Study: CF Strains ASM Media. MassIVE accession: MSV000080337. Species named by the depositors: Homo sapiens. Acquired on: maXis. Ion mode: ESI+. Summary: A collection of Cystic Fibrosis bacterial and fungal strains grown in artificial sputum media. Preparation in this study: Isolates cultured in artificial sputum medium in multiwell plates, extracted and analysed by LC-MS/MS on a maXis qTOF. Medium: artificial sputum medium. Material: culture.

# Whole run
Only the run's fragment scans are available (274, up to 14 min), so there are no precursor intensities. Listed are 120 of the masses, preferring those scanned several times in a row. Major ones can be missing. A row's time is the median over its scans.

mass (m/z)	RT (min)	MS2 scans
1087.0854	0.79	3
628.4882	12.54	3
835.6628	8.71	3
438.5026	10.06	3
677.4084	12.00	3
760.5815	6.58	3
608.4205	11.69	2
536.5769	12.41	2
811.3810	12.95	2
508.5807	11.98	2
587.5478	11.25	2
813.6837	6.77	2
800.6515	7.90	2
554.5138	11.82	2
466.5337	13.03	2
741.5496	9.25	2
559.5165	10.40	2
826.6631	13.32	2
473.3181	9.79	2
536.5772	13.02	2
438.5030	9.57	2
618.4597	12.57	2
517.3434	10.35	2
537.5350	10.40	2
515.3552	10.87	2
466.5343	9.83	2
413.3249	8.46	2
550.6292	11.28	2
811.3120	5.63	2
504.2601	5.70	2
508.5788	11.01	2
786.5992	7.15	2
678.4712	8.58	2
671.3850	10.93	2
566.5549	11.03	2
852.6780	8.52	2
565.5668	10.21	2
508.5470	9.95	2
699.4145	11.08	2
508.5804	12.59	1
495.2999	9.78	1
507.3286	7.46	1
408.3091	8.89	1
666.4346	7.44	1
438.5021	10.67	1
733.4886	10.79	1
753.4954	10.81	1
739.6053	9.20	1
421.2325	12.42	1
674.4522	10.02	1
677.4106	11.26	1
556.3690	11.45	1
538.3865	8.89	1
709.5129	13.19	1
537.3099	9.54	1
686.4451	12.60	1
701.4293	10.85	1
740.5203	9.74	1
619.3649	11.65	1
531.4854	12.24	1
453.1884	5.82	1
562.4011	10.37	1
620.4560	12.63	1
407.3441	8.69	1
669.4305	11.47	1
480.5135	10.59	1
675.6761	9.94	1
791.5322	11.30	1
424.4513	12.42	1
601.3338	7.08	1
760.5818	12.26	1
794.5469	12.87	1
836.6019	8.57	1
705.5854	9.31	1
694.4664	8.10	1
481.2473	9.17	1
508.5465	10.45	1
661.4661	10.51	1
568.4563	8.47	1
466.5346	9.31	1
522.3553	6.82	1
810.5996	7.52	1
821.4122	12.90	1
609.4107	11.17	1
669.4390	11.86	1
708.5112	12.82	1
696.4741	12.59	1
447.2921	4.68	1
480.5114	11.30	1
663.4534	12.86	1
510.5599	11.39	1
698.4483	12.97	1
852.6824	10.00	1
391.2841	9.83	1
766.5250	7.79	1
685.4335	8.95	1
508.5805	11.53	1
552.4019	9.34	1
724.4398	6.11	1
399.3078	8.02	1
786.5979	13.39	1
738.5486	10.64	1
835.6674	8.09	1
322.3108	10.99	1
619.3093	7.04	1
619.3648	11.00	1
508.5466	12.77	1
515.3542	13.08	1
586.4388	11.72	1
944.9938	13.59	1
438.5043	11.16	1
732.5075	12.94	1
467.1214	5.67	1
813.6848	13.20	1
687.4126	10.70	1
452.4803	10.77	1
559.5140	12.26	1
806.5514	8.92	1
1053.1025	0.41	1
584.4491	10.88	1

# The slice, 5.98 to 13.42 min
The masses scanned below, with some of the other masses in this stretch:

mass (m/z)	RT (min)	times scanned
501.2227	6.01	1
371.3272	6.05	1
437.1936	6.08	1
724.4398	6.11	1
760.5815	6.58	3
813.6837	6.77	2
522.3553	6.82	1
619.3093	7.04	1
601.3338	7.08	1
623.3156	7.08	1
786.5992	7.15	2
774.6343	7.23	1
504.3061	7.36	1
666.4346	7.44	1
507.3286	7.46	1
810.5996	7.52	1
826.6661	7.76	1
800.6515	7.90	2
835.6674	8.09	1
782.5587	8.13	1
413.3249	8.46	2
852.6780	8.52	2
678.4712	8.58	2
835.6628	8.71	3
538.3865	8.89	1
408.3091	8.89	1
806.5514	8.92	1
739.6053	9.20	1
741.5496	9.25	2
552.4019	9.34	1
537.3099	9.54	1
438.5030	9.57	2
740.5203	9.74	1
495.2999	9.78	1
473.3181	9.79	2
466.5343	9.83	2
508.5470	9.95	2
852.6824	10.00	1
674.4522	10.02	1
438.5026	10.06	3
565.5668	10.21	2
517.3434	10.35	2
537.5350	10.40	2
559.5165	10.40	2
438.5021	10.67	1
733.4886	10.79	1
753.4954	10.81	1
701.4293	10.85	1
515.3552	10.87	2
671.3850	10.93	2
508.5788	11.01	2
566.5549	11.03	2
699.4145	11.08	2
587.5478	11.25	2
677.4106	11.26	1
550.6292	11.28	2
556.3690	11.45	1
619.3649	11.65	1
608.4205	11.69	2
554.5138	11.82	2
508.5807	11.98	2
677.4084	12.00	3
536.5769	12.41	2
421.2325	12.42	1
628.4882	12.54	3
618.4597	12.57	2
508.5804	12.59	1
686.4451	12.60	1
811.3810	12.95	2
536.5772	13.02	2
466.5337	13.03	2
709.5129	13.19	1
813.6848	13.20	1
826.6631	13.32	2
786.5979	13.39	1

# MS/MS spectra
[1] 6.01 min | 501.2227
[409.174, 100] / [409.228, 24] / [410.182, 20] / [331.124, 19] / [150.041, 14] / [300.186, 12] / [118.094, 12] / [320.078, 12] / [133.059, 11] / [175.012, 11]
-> Formula: undetermined. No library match.

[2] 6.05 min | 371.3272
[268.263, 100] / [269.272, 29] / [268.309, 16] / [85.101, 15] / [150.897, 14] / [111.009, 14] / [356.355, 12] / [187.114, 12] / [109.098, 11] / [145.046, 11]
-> Composition C21H43N2O3+; not identified further.
Annotated peaks:
85.101 = C6H13+
111.009 = C5H3O3+
268.263 = C17H34NO+ (loss of C4H9NO2)

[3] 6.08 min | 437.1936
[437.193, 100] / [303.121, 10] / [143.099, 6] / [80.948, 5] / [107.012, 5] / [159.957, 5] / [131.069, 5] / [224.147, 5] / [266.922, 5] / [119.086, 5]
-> Ion formula probably C24H30NaO6+.

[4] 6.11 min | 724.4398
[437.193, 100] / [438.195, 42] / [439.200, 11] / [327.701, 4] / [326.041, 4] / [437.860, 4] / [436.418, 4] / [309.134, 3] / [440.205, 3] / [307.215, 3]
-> Candidate ion formulas, none certain: C35H67NO12P+, score 0.28. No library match.

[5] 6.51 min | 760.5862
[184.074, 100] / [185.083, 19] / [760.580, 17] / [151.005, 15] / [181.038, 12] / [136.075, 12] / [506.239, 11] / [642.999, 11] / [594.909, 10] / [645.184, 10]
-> Level 3: PC 34:1 | C42H82NO8P | [M+H]+.
Annotated peaks:
136.075 = C8H10NO+
760.580 = C42H83NO8P+ precursor

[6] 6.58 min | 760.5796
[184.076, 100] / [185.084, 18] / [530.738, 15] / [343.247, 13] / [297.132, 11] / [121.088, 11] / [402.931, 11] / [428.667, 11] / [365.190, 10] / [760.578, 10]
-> Tentatively the lipid PC 34:1 (C42H82NO8P, [M+H]+). A better scan would help confirm this.
Annotated peaks:
184.076 = C12H10NO+
343.247 = C19H35O5+
760.578 = C42H83NO8P+ precursor

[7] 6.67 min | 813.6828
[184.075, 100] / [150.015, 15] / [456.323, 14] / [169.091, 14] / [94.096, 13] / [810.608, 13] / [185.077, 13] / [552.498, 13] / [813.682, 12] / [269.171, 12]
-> sphingomyelin; SM 42:2;O2; C47H93N2O6P; [M+H]+.
Annotated peaks:
456.323 = C25H47NO4P+
813.682 = C47H94N2O6P+ precursor

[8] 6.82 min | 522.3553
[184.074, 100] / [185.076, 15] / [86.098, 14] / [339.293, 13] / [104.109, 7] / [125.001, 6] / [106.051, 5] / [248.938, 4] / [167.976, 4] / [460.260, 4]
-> Composition C26H53NO7P+; not identified further.
Annotated peaks:
125.001 = C2H6O4P+

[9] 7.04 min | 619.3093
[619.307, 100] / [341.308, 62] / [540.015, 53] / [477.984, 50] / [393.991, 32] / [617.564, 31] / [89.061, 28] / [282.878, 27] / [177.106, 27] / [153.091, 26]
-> Fragments with one fitting formula: 89.061 C4H9O2+. Formula: undetermined. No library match.

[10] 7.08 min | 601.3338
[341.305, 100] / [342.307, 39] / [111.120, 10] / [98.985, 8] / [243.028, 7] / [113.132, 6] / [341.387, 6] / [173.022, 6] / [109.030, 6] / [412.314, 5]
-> Probably LPI 18:0, C27H53O12P, as [M+H]+.
Annotated peaks:
98.985 = H4O4P+
113.132 = C8H17+
341.305 = C21H41O3+

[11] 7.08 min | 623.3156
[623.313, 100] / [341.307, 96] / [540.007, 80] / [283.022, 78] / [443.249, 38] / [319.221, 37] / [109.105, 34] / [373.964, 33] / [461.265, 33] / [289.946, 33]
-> Comes out with scan 10, and the two masses fit one molecule, C27H53O12P, as [M+H]+ there and [M+Na]+ here. The ion is then C27H53NaO12P+.

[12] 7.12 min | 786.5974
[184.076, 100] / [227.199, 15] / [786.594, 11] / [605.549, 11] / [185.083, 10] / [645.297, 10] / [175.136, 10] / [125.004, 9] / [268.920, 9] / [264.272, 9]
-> Ion formula probably C44H85NO8P+.
Annotated peaks:
184.076 = C12H10NO+
605.549 = C39H73O4+ (loss of C5H12NO4P)
786.594 = C44H85NO8P+ precursor

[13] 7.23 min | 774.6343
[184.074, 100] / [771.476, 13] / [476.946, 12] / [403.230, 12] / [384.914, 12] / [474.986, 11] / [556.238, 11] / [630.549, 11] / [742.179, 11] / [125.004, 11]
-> Level 3: PC O-36:1 | C44H88NO7P | [M+H]+.
Annotated peaks:
184.074 = C5H15NO4P+

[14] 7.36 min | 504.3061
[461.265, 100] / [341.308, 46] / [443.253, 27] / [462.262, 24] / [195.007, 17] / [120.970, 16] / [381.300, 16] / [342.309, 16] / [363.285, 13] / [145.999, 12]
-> Tentatively the lipid LPE 18:0 (C23H48NO7P, [M+Na]+).
Annotated peaks:
145.999 = C4H5NO3P+
341.308 = C21H41O3+ (loss of C2H7NNaO4P)
363.285 = C21H40NaO3+ (loss of C2H8NO4P)
381.300 = C21H42NaO4+ (loss of C2H6NO3P)
443.253 = C21H41NaO6P+ (loss of C2H7NO)
461.265 = C21H43NaO7P+ (loss of C2H5N)
462.262 = C20H42NNaO7P+ (loss of C3H6)

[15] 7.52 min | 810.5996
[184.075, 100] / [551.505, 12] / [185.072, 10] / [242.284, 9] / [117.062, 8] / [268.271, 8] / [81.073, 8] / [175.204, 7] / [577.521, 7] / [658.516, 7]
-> [M+H]+ of PC 38:4, C46H84NO8P (rule-based lipid annotation).
Annotated peaks:
242.284 = C16H36N+
551.505 = C35H67O4+
577.521 = C37H69O4+

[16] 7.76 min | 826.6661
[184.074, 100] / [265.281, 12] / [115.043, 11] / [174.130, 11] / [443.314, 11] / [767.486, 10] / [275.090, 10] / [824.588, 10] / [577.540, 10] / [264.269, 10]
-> ether phosphatidylcholine; PC O-40:3; C48H92NO7P; [M+H]+.
Annotated peaks:
264.269 = C18H34N+

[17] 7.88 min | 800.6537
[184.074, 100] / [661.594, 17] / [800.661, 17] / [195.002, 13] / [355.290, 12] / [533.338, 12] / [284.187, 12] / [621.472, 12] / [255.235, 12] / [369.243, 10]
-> Lipid: PC O-38:2 (C46H90NO7P, [M+H]+). Sum composition; the individual chains are not resolved.
Annotated peaks:
284.187 = C15H26NO4+
800.661 = C46H91NO7P+ precursor

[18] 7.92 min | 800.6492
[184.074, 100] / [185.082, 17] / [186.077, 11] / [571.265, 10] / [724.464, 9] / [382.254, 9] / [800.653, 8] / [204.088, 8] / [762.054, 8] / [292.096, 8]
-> ether phosphatidylcholine; PC O-38:2; C46H90NO7P; [M+H]+.
Annotated peaks:
184.074 = C5H15NO4P+
185.082 = C9H13O4+
800.653 = C46H91NO7P+ precursor

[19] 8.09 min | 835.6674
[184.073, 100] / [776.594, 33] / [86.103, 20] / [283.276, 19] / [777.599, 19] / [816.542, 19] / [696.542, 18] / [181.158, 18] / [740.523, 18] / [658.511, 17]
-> Composition C47H93N2NaO6P+; not identified further. This ion alone may not settle the call.
Annotated peaks:
181.158 = C12H21O+
283.276 = C17H35N2O+
658.511 = C35H74NNaO6P+ (loss of C12H19N)
776.594 = C44H84NNaO6P+ (loss of C3H9N)

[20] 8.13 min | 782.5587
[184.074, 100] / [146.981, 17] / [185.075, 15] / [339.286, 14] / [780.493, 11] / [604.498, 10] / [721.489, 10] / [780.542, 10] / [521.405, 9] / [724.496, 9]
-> Formula: undetermined. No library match.

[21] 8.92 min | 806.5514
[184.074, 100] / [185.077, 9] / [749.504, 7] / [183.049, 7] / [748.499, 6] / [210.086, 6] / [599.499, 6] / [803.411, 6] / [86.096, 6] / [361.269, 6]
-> Fragments with one fitting formula: 86.096 C5H12N+. Formula: undetermined. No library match.

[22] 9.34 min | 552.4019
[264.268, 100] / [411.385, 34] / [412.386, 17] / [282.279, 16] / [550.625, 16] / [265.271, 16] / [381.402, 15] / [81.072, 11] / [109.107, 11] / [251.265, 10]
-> lysophosphatidylethanolamine; LPE 23:0; C28H58NO7P; [M+H]+.
Annotated peaks:
264.268 = C18H34N+
282.279 = C18H36NO+
411.385 = C26H51O3+ (loss of C2H8NO4P)

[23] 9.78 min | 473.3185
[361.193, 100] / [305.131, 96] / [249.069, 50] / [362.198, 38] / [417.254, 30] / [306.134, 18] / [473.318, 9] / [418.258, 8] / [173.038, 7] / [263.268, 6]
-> C29H46O3P+; most likely C29H45O3P as [M+H]+. No structure assigned. Likely class: Benzene and substituted derivatives.
Annotated peaks:
305.131 = C17H22O3P+ (loss of C12H24)
361.193 = C21H30O3P+ (loss of C8H16)
417.254 = C25H38O3P+ (loss of C4H8)
473.318 = C29H46O3P+ precursor
Chance of each structure for C29H45O3P [M+H]+:
CC(C)(C)c1ccc(OP(C)(=O)Oc2ccc(C(C)(C)C)cc2C(C)(C)C)c(C(C)(C)C)c1 (0.25)
bis(2,4-ditert-butylphenyl) methyl phosphite, COP(Oc1ccc(C(C)(C)C)cc1C(C)(C)C)Oc1ccc(C(C)(C)C)cc1C(C)(C)C (0.14)
Cc1cc(C(C)(C)C)c(OP(O)Oc2ccc(C(C)(C)C)cc2C(C)(C)C)c(C(C)(C)C)c1 (0.11)
something else (0.50)

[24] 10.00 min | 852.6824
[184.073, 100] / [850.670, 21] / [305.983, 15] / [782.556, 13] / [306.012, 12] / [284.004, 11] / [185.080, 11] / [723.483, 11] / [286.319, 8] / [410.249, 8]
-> C50H95NO7P+; most likely C50H94NO7P as [M+H]+. No structure assigned.
Annotated peaks:
184.073 = C5H15NO4P+
185.080 = C9H13O4+

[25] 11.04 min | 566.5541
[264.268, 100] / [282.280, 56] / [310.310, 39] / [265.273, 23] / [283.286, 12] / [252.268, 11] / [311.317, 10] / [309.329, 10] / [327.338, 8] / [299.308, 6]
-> Cer 18:1;O2/18:0, C36H71NO3, [M+H]+; ceramide by its class-specific fragments.
Annotated peaks:
252.268 = C17H34N+
264.268 = C18H34N+
282.280 = C18H36NO+
310.310 = C20H40NO+

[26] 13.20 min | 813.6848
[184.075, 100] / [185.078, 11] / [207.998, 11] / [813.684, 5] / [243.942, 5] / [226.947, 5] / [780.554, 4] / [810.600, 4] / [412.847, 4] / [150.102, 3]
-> Probably SM 42:2;O2, C47H93N2O6P, as [M+H]+.

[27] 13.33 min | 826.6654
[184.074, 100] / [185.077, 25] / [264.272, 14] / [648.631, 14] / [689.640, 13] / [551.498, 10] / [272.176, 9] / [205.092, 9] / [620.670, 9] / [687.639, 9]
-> [M+H]+ of PC O-40:3, C48H92NO7P (rule-based lipid annotation). Sum composition; the individual chains are not resolved.
Annotated peaks:
620.670 = C42H86NO+
648.631 = C42H82NO3+ (loss of C6H11O4P)
687.639 = C42H88O4P+ (loss of C6H5NO3)

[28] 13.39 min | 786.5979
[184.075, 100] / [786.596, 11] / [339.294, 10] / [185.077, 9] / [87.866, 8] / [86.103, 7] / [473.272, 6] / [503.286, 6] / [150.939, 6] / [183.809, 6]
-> Fragments are those of a phosphatidylcholine. Mass fits PC 36:2, C44H84NO8P, as [M+H]+.

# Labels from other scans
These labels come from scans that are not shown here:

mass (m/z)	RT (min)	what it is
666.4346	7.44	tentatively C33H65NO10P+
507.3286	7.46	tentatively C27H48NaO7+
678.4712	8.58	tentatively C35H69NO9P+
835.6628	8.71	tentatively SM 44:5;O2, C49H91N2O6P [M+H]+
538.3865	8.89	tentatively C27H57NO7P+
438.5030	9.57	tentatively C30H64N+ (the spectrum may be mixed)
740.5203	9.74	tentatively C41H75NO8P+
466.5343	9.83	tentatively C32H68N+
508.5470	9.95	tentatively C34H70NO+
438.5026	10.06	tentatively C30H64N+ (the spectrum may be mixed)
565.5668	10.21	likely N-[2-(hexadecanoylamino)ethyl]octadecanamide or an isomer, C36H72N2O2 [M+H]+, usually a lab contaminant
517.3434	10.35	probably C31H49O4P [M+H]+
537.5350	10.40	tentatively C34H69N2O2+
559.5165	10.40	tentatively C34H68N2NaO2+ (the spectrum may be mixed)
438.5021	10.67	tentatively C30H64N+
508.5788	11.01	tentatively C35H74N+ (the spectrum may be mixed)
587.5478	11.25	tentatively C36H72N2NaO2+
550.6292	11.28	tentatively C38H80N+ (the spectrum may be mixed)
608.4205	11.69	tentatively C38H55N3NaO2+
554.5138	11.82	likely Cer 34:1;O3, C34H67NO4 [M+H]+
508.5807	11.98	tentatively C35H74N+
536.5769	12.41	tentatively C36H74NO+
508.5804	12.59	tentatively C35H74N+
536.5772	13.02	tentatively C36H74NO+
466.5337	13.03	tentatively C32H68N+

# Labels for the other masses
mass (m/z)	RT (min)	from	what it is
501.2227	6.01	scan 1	unassigned
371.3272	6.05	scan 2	C21H43N2O3+
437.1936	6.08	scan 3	tentatively C24H30NaO6+
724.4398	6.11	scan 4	unassigned
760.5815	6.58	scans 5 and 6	PC 34:1, C42H82NO8P [M+H]+
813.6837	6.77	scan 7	SM 42:2;O2, C47H93N2O6P [M+H]+
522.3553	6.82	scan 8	C26H53NO7P+
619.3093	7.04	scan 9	unassigned
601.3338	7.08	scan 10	likely LPI 18:0, C27H53O12P [M+H]+
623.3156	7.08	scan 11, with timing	probably [M+Na]+ of the molecule that gives 601.3338 (likely LPI 18:0)
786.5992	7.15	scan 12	tentatively C44H85NO8P+
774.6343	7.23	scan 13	PC O-36:1, C44H88NO7P [M+H]+
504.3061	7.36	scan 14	tentatively LPE 18:0, C23H48NO7P [M+Na]+
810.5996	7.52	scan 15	PC 38:4, C46H84NO8P [M+H]+
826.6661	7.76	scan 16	PC O-40:3, C48H92NO7P [M+H]+
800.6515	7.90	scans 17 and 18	PC O-38:2, C46H90NO7P [M+H]+
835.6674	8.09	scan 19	probably C47H93N2NaO6P+
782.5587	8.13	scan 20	unassigned
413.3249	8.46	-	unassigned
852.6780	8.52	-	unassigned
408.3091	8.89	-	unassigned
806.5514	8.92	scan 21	unassigned
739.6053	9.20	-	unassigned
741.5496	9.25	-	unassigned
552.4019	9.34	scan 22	LPE 23:0, C28H58NO7P [M+H]+
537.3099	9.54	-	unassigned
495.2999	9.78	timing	probably [M+Na]+ of the molecule that gives 473.3181 (C29H45O3P)
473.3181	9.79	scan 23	probably C29H45O3P [M+H]+
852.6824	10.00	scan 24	probably C50H94NO7P [M+H]+
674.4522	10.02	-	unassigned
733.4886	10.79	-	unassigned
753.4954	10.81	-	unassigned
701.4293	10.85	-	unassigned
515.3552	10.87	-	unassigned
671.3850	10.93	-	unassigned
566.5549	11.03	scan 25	Cer 18:1;O2/18:0, C36H71NO3 [M+H]+
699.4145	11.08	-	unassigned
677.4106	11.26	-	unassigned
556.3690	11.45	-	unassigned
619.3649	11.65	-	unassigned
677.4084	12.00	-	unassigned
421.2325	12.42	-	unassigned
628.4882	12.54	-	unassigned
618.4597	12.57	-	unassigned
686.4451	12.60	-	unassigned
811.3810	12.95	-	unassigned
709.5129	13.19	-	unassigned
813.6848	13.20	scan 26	likely SM 42:2;O2, C47H93N2O6P [M+H]+
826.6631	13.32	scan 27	PC O-40:3, C48H92NO7P [M+H]+
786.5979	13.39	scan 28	PC 36:2, C44H84NO8P [M+H]+

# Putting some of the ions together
- At 7.08 min, 2 masses probably come from one molecule, likely LPI 18:0 (C27H53O12P): 601.3338 [M+H]+ and 623.3156 [M+Na]+.
- At 9.79 min, 2 masses probably come from one molecule, C29H45O3P: 473.3181 [M+H]+ and 495.2999 [M+Na]+.